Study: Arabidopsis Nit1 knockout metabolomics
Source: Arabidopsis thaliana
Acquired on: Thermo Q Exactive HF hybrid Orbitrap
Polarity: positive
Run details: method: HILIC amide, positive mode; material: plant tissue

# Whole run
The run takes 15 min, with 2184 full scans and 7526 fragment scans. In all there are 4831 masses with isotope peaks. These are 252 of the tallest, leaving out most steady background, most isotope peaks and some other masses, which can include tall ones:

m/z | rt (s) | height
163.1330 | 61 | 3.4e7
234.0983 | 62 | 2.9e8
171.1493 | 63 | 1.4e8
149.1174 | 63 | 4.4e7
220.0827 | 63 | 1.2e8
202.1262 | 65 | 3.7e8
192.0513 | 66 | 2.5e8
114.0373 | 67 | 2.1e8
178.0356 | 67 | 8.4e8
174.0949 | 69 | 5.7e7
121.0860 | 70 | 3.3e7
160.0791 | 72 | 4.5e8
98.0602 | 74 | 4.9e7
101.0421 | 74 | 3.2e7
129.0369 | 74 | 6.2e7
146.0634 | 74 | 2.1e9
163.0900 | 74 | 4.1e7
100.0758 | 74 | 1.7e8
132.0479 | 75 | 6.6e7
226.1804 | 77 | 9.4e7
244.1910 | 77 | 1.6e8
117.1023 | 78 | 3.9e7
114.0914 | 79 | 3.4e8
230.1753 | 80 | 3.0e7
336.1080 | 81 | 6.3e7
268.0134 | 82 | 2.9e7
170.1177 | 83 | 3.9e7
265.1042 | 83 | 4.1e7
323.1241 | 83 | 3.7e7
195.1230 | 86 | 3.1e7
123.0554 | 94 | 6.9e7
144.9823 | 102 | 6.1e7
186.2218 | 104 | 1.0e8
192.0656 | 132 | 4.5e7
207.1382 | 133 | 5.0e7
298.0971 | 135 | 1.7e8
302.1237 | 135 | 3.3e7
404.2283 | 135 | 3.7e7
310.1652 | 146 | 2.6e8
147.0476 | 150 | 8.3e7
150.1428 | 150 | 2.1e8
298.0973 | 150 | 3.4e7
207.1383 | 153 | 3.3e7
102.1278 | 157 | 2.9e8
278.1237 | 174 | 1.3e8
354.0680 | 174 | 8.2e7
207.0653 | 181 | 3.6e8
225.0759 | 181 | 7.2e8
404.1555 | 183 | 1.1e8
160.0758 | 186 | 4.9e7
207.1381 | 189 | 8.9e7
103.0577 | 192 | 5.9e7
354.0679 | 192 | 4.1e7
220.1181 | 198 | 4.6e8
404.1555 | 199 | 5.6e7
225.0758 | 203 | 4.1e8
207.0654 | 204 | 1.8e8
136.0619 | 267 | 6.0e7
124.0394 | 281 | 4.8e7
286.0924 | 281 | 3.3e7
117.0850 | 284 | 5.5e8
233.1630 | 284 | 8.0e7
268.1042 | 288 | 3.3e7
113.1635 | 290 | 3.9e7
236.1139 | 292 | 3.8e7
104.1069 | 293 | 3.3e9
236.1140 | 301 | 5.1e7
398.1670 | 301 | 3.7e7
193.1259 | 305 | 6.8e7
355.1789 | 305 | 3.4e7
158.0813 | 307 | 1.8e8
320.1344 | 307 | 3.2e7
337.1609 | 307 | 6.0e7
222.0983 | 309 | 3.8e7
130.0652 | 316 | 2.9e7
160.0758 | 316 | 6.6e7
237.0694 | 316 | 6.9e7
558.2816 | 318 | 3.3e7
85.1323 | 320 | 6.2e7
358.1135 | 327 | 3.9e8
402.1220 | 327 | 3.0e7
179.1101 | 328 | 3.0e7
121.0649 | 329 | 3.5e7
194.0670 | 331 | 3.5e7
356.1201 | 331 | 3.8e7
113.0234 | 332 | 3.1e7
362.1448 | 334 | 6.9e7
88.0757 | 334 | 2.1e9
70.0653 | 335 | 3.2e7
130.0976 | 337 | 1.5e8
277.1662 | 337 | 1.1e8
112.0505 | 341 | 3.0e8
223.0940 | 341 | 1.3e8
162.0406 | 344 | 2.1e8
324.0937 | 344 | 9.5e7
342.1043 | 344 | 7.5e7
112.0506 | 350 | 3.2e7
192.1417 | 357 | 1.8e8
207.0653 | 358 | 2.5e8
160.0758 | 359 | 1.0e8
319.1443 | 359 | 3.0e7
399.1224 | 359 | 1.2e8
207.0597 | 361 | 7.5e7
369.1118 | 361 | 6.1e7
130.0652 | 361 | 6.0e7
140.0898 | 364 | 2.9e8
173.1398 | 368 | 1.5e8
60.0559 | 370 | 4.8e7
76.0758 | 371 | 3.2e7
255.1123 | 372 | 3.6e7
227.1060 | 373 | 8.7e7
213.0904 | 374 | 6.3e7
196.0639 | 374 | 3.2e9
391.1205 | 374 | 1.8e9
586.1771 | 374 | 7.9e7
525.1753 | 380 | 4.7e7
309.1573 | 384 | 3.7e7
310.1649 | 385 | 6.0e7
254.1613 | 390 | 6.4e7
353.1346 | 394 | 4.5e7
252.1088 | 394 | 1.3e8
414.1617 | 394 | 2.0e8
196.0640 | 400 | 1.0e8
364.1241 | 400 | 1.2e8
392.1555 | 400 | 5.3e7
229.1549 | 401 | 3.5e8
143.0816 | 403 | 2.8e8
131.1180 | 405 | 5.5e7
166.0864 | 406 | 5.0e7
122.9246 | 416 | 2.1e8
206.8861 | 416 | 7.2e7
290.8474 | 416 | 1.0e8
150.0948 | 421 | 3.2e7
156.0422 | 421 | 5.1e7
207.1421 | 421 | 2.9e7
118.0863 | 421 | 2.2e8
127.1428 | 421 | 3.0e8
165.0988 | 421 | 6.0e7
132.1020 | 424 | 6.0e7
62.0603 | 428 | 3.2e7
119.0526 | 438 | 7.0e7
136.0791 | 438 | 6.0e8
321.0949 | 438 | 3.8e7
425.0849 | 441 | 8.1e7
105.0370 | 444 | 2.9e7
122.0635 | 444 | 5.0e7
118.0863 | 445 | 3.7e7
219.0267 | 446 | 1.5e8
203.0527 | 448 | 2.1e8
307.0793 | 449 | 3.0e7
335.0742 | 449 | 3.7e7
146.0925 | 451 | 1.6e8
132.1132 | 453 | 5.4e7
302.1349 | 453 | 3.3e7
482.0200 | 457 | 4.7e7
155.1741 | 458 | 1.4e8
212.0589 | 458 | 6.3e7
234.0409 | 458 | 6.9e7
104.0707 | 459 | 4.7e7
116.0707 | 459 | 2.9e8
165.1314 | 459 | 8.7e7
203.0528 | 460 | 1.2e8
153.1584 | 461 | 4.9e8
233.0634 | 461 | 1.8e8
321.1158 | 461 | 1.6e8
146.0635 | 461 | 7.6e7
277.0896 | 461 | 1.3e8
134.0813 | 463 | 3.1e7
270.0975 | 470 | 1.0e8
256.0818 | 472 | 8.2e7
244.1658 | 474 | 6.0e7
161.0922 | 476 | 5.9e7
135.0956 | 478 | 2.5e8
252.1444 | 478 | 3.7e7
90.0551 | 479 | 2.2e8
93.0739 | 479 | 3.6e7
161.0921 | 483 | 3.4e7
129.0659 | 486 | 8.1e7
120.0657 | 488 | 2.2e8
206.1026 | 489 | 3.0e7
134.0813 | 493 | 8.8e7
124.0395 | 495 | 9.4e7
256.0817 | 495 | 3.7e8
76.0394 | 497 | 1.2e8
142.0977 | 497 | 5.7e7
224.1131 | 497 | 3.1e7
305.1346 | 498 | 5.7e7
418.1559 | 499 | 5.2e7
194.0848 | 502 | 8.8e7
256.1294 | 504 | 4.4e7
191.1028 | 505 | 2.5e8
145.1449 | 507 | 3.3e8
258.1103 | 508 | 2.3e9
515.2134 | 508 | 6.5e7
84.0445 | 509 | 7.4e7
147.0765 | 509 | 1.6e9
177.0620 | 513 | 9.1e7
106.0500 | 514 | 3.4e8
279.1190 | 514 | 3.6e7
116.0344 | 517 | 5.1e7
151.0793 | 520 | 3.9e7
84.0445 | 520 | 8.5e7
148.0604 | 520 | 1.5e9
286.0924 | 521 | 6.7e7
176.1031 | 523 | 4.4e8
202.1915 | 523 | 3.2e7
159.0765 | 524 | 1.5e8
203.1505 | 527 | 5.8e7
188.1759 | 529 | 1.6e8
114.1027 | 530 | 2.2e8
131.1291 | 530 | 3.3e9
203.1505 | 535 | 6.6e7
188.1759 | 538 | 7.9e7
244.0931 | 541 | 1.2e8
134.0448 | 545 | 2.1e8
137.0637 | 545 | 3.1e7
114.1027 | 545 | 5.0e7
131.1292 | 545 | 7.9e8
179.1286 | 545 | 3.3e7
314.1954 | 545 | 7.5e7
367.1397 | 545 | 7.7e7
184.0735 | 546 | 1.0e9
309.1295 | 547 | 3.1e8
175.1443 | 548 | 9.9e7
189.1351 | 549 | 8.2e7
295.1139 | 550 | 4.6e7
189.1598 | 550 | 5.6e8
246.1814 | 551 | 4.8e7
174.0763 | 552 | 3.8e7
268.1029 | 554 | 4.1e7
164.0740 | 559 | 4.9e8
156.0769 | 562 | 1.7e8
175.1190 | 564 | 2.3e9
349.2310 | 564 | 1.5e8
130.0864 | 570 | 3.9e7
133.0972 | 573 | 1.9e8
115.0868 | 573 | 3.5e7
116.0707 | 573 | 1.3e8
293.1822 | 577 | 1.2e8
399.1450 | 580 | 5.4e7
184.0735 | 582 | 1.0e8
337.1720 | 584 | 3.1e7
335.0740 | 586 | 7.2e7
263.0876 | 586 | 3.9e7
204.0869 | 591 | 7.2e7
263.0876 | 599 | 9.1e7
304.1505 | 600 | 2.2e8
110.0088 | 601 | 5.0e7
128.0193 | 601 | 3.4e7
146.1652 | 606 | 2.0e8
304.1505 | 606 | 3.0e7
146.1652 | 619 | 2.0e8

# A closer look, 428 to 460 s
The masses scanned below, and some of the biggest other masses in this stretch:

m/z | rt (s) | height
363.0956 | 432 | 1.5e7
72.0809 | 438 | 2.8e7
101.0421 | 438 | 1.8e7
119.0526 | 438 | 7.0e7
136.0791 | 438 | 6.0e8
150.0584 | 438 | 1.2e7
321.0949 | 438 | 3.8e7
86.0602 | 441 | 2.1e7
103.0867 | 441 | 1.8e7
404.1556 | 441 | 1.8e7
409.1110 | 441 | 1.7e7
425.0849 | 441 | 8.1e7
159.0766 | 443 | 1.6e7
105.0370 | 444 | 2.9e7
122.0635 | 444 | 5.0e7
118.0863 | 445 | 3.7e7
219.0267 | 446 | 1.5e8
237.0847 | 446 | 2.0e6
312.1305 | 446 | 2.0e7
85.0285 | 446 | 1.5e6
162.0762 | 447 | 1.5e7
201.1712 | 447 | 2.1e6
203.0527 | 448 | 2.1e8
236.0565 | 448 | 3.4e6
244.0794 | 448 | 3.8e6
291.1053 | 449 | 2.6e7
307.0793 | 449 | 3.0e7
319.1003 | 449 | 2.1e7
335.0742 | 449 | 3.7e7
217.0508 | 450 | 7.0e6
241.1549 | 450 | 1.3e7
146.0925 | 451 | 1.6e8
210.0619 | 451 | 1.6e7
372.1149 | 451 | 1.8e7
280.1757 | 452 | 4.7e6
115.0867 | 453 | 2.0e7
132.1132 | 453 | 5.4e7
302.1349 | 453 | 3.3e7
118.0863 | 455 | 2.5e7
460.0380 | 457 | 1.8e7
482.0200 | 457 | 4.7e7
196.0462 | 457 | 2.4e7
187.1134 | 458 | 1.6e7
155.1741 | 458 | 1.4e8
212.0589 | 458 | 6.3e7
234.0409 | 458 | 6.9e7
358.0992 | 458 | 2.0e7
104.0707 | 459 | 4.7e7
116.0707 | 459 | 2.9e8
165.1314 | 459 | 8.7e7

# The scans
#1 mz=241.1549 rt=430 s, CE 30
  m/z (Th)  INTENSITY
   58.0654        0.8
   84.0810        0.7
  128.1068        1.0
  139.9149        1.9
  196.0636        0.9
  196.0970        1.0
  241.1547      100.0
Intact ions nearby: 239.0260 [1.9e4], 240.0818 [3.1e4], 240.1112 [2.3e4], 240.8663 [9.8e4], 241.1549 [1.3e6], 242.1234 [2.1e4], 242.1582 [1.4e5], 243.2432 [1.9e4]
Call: Ion formula C12H21N2O3+; adduct and structure open. This scan alone may not settle the call. (p = 0.95).
Peak formulas, by exact mass: 241.1547 C12H21N2O3+ (precursor); 196.0970 C10H14NO3+; 128.1068 C7H14NO+; 84.0810 C5H10N+; 58.0654 C3H8N+

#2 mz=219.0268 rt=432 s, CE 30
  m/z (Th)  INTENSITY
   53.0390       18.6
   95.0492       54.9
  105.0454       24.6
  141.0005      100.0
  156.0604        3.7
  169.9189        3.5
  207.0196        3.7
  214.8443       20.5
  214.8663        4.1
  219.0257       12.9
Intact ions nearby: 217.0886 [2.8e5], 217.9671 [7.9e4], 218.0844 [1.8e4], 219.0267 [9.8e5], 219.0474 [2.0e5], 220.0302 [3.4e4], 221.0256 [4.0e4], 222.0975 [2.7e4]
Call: By mass alone: 95.0492 C6H7O+, 53.0390 C4H5+. No formula scored well. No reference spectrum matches.

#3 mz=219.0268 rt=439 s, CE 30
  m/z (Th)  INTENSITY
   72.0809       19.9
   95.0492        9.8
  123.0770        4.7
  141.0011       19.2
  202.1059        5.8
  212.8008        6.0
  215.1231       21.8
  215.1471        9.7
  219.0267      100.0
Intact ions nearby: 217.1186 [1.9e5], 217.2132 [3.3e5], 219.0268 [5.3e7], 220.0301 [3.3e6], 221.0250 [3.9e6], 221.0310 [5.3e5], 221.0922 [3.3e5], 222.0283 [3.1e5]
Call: By mass alone: 95.0492 C6H7O+. No formula scored well. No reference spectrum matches.

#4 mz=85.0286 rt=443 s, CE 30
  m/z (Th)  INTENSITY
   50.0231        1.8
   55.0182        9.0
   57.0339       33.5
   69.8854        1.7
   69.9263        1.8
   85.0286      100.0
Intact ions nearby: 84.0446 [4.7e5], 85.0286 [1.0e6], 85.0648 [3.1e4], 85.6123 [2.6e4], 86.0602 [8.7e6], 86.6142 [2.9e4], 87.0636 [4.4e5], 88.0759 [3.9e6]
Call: Ion formula C4H5O2+; adduct and structure open. Possibly formed in the source. (p = 1.00).
Peak formulas, by exact mass: 85.0286 C4H5O2+ (precursor); 57.0339 C3H5O+; 55.0182 C3H3O+

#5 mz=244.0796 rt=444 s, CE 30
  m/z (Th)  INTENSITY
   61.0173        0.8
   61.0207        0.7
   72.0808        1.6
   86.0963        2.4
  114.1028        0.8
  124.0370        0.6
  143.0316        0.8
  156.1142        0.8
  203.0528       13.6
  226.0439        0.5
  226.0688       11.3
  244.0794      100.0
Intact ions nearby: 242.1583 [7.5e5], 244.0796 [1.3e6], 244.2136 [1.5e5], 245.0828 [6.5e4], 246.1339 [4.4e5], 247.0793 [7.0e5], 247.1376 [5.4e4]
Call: C8H15NNaO6+; most likely C8H15NO6 as [M+Na]+. No structure assigned. (p = 0.97). Likely class: Organooxygen compounds.
Peak formulas, by exact mass: 244.0794 C8H15NNaO6+ (precursor); 226.0688 C8H13NNaO5+; 203.0528 C6H12NaO6+; 143.0316 C4H8NaO4+; 124.0370 C4H7NNaO2+; 86.0963 C5H12N+; 72.0808 C4H10N+
Ranked candidates for C8H15NO6 [M+Na]+: N#CCC(O)C(O)C(O)C(O)C(O)CO (in silico): 15%; N-Acetyl-D-Mannosamine, CC(=O)NC(C=O)C(O)C(O)C(O)CO: 13%; N-acetylglucosamine, CC(=O)NC1C(O)OC(CO)C(O)C1O: 6%; other: 66%

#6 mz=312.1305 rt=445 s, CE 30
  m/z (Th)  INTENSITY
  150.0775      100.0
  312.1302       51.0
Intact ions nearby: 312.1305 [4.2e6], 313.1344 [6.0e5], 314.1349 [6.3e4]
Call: C12H18N5O5+; most likely C12H17N5O5 as [M+H]+. No structure assigned. (p = 0.94).
Peak formulas, by exact mass: 312.1302 C12H18N5O5+ (precursor); 150.0775 C6H8N5+
Ranked candidates for C12H17N5O5 [M+H]+: CNc1ncnc2c1ncn2C1OC(CO)C(O)C(O)C1O: 15%; other: 85%

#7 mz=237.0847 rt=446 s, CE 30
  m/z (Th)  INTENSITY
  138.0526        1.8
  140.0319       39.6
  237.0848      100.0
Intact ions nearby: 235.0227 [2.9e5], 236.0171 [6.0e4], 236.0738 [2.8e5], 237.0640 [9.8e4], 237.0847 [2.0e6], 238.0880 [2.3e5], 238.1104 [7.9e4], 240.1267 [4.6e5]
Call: C9H14N2NaO4+; most likely C9H14N2O4 as [M+Na]+. No structure assigned. (p = 0.99). Likely class: Carboxylic acids and derivatives.
Peak formulas, by exact mass: 237.0848 C9H14N2NaO4+ (precursor); 140.0319 C4H7NNaO3+; 138.0526 C5H9NNaO2+
Ranked candidates for C9H14N2O4 [M+Na]+: 1-(2-acetamidoacetyl)pyrrolidine-2-carboxylic acid, CC(=O)NCC(=O)N1CCCC1C(=O)O: 46%; CC(NC=O)C(=O)N1CCCC1C(=O)O (in silico): 3%; other: 51%

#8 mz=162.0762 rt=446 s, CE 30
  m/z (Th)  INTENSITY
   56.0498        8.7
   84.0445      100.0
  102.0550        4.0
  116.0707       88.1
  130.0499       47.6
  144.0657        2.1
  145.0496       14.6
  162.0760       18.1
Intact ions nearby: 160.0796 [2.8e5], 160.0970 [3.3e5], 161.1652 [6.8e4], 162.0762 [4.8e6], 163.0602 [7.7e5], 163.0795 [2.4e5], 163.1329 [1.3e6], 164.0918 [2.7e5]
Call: [M+H]+, C6H11NO4, OC(=O)C(N)CCC(=O)OC, Glutamic acid gamma methyl ester [level 2].
Peak formulas, by exact mass: 162.0760 C6H12NO4+ (precursor); 145.0496 C6H9O4+; 144.0657 C6H10NO3+; 130.0499 C5H8NO3+; 116.0707 C5H10NO2+; 102.0550 C4H8NO2+ from *CCC(N)C(=O)O; 84.0445 C4H6NO+; 56.0498 C3H6N+

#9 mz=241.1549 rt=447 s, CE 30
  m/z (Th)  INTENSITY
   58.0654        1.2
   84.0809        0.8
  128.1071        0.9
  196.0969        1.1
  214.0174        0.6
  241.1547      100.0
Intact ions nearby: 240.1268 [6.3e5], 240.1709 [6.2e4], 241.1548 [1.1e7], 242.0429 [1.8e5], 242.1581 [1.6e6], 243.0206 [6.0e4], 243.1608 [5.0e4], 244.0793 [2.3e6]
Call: Ion formula C12H21N2O3+; adduct and structure open. (p = 0.98).
Peak formulas, by exact mass: 241.1547 C12H21N2O3+ (precursor); 196.0969 C10H14NO3+; 128.1071 C7H14NO+; 84.0809 C5H10N+; 58.0654 C3H8N+

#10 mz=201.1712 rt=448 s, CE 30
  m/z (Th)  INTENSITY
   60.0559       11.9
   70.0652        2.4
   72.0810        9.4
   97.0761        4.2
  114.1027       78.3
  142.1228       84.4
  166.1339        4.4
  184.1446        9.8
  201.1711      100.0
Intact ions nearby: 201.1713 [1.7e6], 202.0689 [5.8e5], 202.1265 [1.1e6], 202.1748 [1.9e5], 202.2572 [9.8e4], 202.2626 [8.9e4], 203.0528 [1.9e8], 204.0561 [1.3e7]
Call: Level 3: related to the [M+NH4]+ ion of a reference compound, CC(O)CNCCc1c[nH]cn1, with +CH2 (+14.0157 Da). Formula C9H17N3O, [M+NH4]+. Suggests one more CH2 (methylated form or homolog).
Peak formulas, by exact mass: 201.1711 C9H21N4O+ (precursor); 184.1446 C9H18N3O+; 166.1339 C9H16N3+; 142.1228 C8H16NO+; 114.1027 C5H12N3+; 97.0761 C5H9N2+; 72.0810 C4H10N+; 70.0652 C4H8N+

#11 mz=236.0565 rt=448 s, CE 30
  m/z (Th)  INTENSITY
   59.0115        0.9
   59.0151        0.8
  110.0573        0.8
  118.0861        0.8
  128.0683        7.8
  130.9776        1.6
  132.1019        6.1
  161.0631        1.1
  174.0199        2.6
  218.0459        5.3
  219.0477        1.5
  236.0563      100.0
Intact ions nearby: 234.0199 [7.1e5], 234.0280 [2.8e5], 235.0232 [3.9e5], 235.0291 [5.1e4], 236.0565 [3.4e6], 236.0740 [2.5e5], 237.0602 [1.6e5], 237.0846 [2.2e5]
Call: Tentatively O=S(=O)(O)CCN(CCO)CCO (C6H15NO5S, [M+Na]+). (p = 0.64). Likely class: Organic sulfonic acids and derivatives.
Peak formulas, by exact mass: 236.0563 C6H15NNaO5S+ (precursor); 218.0459 C6H13NNaO4S+; 174.0199 C4H9NNaO3S+; 132.1019 C6H14NO2+; 130.9776 C2H4NaO3S+; 128.0683 C4H11NNaO2+; 118.0861 C5H12NO2+; 110.0573 C4H9NNaO+
Ranked candidates for C6H15NO5S [M+Na]+: O=S(=O)(O)CCN(CCO)CCO: 64%; other: 36%

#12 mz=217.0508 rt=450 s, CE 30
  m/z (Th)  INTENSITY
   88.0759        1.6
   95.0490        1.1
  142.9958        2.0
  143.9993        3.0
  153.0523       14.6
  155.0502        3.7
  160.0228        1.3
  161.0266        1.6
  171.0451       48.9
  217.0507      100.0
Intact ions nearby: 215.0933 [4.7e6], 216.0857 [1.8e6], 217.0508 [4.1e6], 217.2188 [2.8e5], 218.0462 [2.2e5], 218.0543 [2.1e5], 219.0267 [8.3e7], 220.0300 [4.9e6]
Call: Best ion formula, uncertain: C7H14NaO4S+. (p = 0.57).
Peak formulas, by exact mass: 217.0507 C7H14NaO4S+ (precursor); 171.0451 C6H12NaO2S+; 155.0502 C6H12NaOS+; 153.0523 C6H10NaO3+

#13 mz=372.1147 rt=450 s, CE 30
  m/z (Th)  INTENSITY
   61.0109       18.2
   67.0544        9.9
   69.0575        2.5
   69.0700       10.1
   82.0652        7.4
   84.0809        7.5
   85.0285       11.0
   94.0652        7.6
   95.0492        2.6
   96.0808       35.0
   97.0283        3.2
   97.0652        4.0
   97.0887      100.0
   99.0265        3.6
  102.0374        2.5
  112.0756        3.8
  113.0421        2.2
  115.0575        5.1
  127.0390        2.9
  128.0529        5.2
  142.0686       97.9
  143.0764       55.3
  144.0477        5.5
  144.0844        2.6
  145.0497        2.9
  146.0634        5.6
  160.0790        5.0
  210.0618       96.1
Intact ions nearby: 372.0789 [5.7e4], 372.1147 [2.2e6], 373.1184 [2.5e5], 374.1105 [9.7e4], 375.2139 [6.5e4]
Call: C13H26NO7S2+; most likely C13H25NO7S2 as [M+H]+. No structure assigned. (p = 0.98). Likely class: Organooxygen compounds.
Peak formulas, by exact mass: 210.0618 C7H16NO2S2+; 160.0790 C7H14NOS+; 146.0634 C6H12NOS+; 144.0477 C6H10NOS+; 142.0686 C7H12NS+; 128.0529 C6H10NS+; 115.0575 C6H11S+; 96.0808 C6H10N+; 94.0652 C6H8N+; 85.0285 C4H5O2+; 84.0809 C5H10N+; 82.0652 C5H8N+; 69.0700 C5H9+; 67.0544 C5H7+; 61.0109 C2H5S+

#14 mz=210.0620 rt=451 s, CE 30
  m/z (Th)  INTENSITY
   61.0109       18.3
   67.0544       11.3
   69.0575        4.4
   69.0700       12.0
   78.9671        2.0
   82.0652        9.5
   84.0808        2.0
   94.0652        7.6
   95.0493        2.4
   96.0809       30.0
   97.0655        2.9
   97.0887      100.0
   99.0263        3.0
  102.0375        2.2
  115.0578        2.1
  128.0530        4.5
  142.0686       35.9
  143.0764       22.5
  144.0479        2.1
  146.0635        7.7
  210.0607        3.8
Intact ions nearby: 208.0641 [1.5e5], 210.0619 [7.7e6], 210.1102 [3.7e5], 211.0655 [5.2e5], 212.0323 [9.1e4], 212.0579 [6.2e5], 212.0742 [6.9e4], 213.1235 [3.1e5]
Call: Appears at about the same time as scan 13, which has this ion among its fragments, so it may be a piece broken off in the ion source. Without that clue: Ranked ion formulas (unconfirmed): C7H16NO2S2+, score 0.90. Under C7H16NO2S2+: fragments: 146.0635 C6H12NOS+, 142.0686 C7H12NS+, 128.0530 C6H10NS+, 96.0809 C6H10N+, 94.0652 C6H8N+, 82.0652 C5H8N+, 69.0700 C5H9+, 67.0544 C5H7+, 61.0109 C2H5S+. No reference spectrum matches.

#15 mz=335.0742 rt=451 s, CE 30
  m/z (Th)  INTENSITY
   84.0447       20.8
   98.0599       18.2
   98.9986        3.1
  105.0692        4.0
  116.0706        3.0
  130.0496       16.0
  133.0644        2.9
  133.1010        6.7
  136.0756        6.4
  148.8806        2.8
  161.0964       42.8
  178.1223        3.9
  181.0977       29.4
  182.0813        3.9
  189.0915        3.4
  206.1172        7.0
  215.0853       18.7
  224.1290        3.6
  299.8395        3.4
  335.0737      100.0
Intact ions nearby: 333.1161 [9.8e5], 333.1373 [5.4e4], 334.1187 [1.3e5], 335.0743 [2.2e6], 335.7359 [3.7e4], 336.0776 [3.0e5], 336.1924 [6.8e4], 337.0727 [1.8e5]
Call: Ion formula C11H20KO9+; adduct and structure open. This ion alone may not settle the call.

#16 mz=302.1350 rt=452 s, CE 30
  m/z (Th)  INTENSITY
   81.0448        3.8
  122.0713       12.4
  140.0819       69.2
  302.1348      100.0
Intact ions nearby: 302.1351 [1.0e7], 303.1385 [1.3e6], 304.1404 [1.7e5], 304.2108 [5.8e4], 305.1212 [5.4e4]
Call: C12H20N3O6+; most likely C12H19N3O6 as [M+H]+. No structure assigned. (p = 0.99). Likely class: Organooxygen compounds.
Peak formulas, by exact mass: 302.1348 C12H20N3O6+ (precursor); 140.0819 C6H10N3O+; 122.0713 C6H8N3+; 81.0448 C4H5N2+
Ranked candidates for C12H19N3O6 [M+H]+: Cc1ncc(COC2OC(CO)C(O)C(O)C2O)c(N)n1 (in silico): 16%; other: 84%

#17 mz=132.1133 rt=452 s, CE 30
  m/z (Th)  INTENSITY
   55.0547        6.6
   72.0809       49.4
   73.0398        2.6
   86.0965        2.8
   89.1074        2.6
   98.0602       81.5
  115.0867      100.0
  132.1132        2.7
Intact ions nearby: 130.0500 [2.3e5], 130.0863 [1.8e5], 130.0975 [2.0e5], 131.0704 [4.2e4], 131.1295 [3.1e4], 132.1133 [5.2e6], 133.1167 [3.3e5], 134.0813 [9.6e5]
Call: Tentatively N-carbamoylputrescine, NCCCCNC(N)=O (C5H13N3O, [M+H]+). (p = 0.69). Likely class: Carboximidic acids and derivatives.
Peak formulas, by exact mass: 132.1132 C5H14N3O+ (precursor); 115.0867 C5H11N2O+; 72.0809 C4H10N+; 55.0547 C4H7+
Ranked candidates for C5H13N3O [M+H]+: N-carbamoylputrescine, NCCCCNC(N)=O: 69%; other: 31%

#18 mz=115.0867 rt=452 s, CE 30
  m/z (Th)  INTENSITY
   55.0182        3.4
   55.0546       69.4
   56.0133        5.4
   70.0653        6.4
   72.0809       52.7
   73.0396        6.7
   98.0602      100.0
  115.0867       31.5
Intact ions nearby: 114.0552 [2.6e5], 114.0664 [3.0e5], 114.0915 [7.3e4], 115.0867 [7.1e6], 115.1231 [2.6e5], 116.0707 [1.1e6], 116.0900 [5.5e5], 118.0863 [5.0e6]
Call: Comes out with scan 17, and the two masses fit one molecule, C5H13N3O, as [M+H]+ there and [M+H-NH3]+ here. So this ion is probably C5H11N2O+.
Peak formulas, by exact mass: 115.0867 C5H11N2O+ (precursor); 98.0602 C5H8NO+; 73.0396 C2H5N2O+; 72.0809 C4H10N+; 70.0653 C4H8N+; 56.0133 C2H2NO+; 55.0546 C4H7+

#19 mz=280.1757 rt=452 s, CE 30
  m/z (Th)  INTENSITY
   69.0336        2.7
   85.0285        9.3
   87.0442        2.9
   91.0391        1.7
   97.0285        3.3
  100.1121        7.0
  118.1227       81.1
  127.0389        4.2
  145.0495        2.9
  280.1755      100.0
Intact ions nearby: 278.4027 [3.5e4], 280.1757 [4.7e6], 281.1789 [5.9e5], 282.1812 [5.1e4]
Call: Ion formula C12H26NO6+; adduct and structure open. (p = 1.00).
Peak formulas, by exact mass: 280.1755 C12H26NO6+ (precursor); 127.0389 C6H7O3+; 118.1227 C6H16NO+; 100.1121 C6H14N+; 97.0285 C5H5O2+; 85.0285 C4H5O2+

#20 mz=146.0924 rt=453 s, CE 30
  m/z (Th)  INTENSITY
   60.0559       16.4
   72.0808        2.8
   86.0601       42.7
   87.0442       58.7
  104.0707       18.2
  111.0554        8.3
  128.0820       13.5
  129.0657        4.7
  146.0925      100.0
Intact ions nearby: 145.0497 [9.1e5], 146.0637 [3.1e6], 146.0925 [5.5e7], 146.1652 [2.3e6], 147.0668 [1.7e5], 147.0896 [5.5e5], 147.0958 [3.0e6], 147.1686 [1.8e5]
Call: C5H11N3O2, seen as [M+H]+. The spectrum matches 4-guanidinobutanoic acid, NC(N)=NCCCC(=O)O (MSI level 2). Class: Organic acids and derivatives / Carboxylic acids and derivatives.
Peak formulas, by exact mass: 146.0925 C5H12N3O2+ (precursor); 129.0657 C5H9N2O2+; 128.0820 C5H10N3O+; 111.0554 C5H7N2O+; 104.0707 C4H10NO2+; 87.0442 C4H7O2+ from *CCCC(=O)O; 86.0601 C4H8NO+

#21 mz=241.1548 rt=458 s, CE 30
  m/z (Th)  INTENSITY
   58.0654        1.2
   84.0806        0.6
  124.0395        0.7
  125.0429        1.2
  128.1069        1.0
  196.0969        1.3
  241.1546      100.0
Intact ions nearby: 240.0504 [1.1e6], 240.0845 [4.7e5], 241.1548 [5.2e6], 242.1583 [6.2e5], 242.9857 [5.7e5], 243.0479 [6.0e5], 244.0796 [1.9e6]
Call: Best ion formula, uncertain: C12H21N2O3+. (p = 0.57).
Peak formulas, by exact mass: 241.1546 C12H21N2O3+ (precursor); 196.0969 C10H14NO3+; 128.1069 C7H14NO+; 124.0395 C6H6NO2+; 84.0806 C5H10N+; 58.0654 C3H8N+

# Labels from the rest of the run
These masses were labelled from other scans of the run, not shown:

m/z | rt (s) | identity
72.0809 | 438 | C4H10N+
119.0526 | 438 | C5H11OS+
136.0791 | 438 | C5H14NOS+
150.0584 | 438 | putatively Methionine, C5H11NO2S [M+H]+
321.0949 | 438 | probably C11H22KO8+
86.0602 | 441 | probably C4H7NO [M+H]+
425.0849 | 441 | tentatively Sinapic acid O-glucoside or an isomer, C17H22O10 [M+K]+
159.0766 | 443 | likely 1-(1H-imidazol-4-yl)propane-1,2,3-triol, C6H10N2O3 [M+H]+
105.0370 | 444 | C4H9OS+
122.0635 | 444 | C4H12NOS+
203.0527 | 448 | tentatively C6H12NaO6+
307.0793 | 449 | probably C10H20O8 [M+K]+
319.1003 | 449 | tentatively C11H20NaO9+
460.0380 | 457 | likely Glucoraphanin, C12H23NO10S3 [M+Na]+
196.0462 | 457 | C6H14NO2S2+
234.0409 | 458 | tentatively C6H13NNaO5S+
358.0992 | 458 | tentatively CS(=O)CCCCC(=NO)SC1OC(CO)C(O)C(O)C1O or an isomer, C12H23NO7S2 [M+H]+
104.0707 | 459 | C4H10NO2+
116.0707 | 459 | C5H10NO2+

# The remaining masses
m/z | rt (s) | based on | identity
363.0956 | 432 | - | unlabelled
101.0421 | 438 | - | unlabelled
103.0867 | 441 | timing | probably [M+NH4]+ of the molecule that gives 86.0602 (C4H7NO)
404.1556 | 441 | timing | probably [M+NH4]+ of the molecule that gives 425.0849 (tentatively Sinapic acid O-glucoside or an isomer)
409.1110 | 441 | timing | probably [M+Na]+ of the molecule that gives 425.0849 (tentatively Sinapic acid O-glucoside or an isomer)
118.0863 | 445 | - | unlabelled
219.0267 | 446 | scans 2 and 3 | unlabelled
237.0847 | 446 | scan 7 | probably C9H14N2O4 [M+Na]+
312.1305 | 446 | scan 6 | probably C12H17N5O5 [M+H]+
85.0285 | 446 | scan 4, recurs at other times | C4H5O2+ (perhaps background, or a peak's tail)
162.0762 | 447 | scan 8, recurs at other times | putatively Glutamic acid gamma methyl ester, C6H11NO4 [M+H]+ (perhaps background, or a peak's tail)
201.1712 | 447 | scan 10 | probably C9H17N3O [M+NH4]+
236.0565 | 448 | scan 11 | tentatively O=S(=O)(O)CCN(CCO)CCO, C6H15NO5S [M+Na]+
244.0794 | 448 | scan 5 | probably C8H15NO6 [M+Na]+
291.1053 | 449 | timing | probably [M+Na]+ of the molecule that gives 307.0793 (C10H20O8)
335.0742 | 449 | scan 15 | probably C11H20KO9+
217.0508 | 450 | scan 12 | tentatively C7H14NaO4S+
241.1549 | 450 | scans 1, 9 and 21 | probably C12H21N2O3+
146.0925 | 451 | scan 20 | putatively 4-guanidinobutanoic acid, C5H11N3O2 [M+H]+
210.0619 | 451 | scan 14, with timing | probably an in-source fragment of the molecule that gives 372.1149 (C13H25NO7S2)
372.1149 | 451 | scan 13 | probably C13H25NO7S2 [M+H]+
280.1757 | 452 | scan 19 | C12H26NO6+
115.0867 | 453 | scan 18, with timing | probably [M+H-NH3]+ of the molecule that gives 132.1132 (tentatively N-carbamoylputrescine)
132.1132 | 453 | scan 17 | tentatively N-carbamoylputrescine, C5H13N3O [M+H]+
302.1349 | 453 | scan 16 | probably C12H19N3O6 [M+H]+
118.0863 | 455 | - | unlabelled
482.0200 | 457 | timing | probably [M+2Na-H]+ of the molecule that gives 460.0380 (likely Glucoraphanin)
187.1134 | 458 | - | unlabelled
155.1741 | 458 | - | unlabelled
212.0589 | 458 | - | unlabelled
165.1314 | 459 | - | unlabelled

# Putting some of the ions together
- At 441 s, 3 masses probably come from one molecule, tentatively Sinapic acid O-glucoside or an isomer (C17H22O10): 425.0849 [M+K]+, 409.1110 [M+Na]+ and 404.1556 [M+NH4]+.
- At 441 s, 2 masses probably come from one molecule, C4H7NO: 86.0602 [M+H]+ and 103.0867 [M+NH4]+.
- At 449 s, 2 masses probably come from one molecule, C10H20O8: 307.0793 [M+K]+ and 291.1053 [M+Na]+.
- At 451 s, 2 masses probably come from one molecule, C13H25NO7S2: 372.1149 [M+H]+ and 210.0619 fragment.
- At 453 s, 2 masses probably come from one molecule, tentatively N-carbamoylputrescine (C5H13N3O): 132.1132 [M+H]+ and 115.0867 [M+H-NH3]+.
- At 457 s, 2 masses probably come from one molecule, likely Glucoraphanin (C12H23NO10S3): 460.0380 [M+Na]+ and 482.0200 [M+2Na-H]+.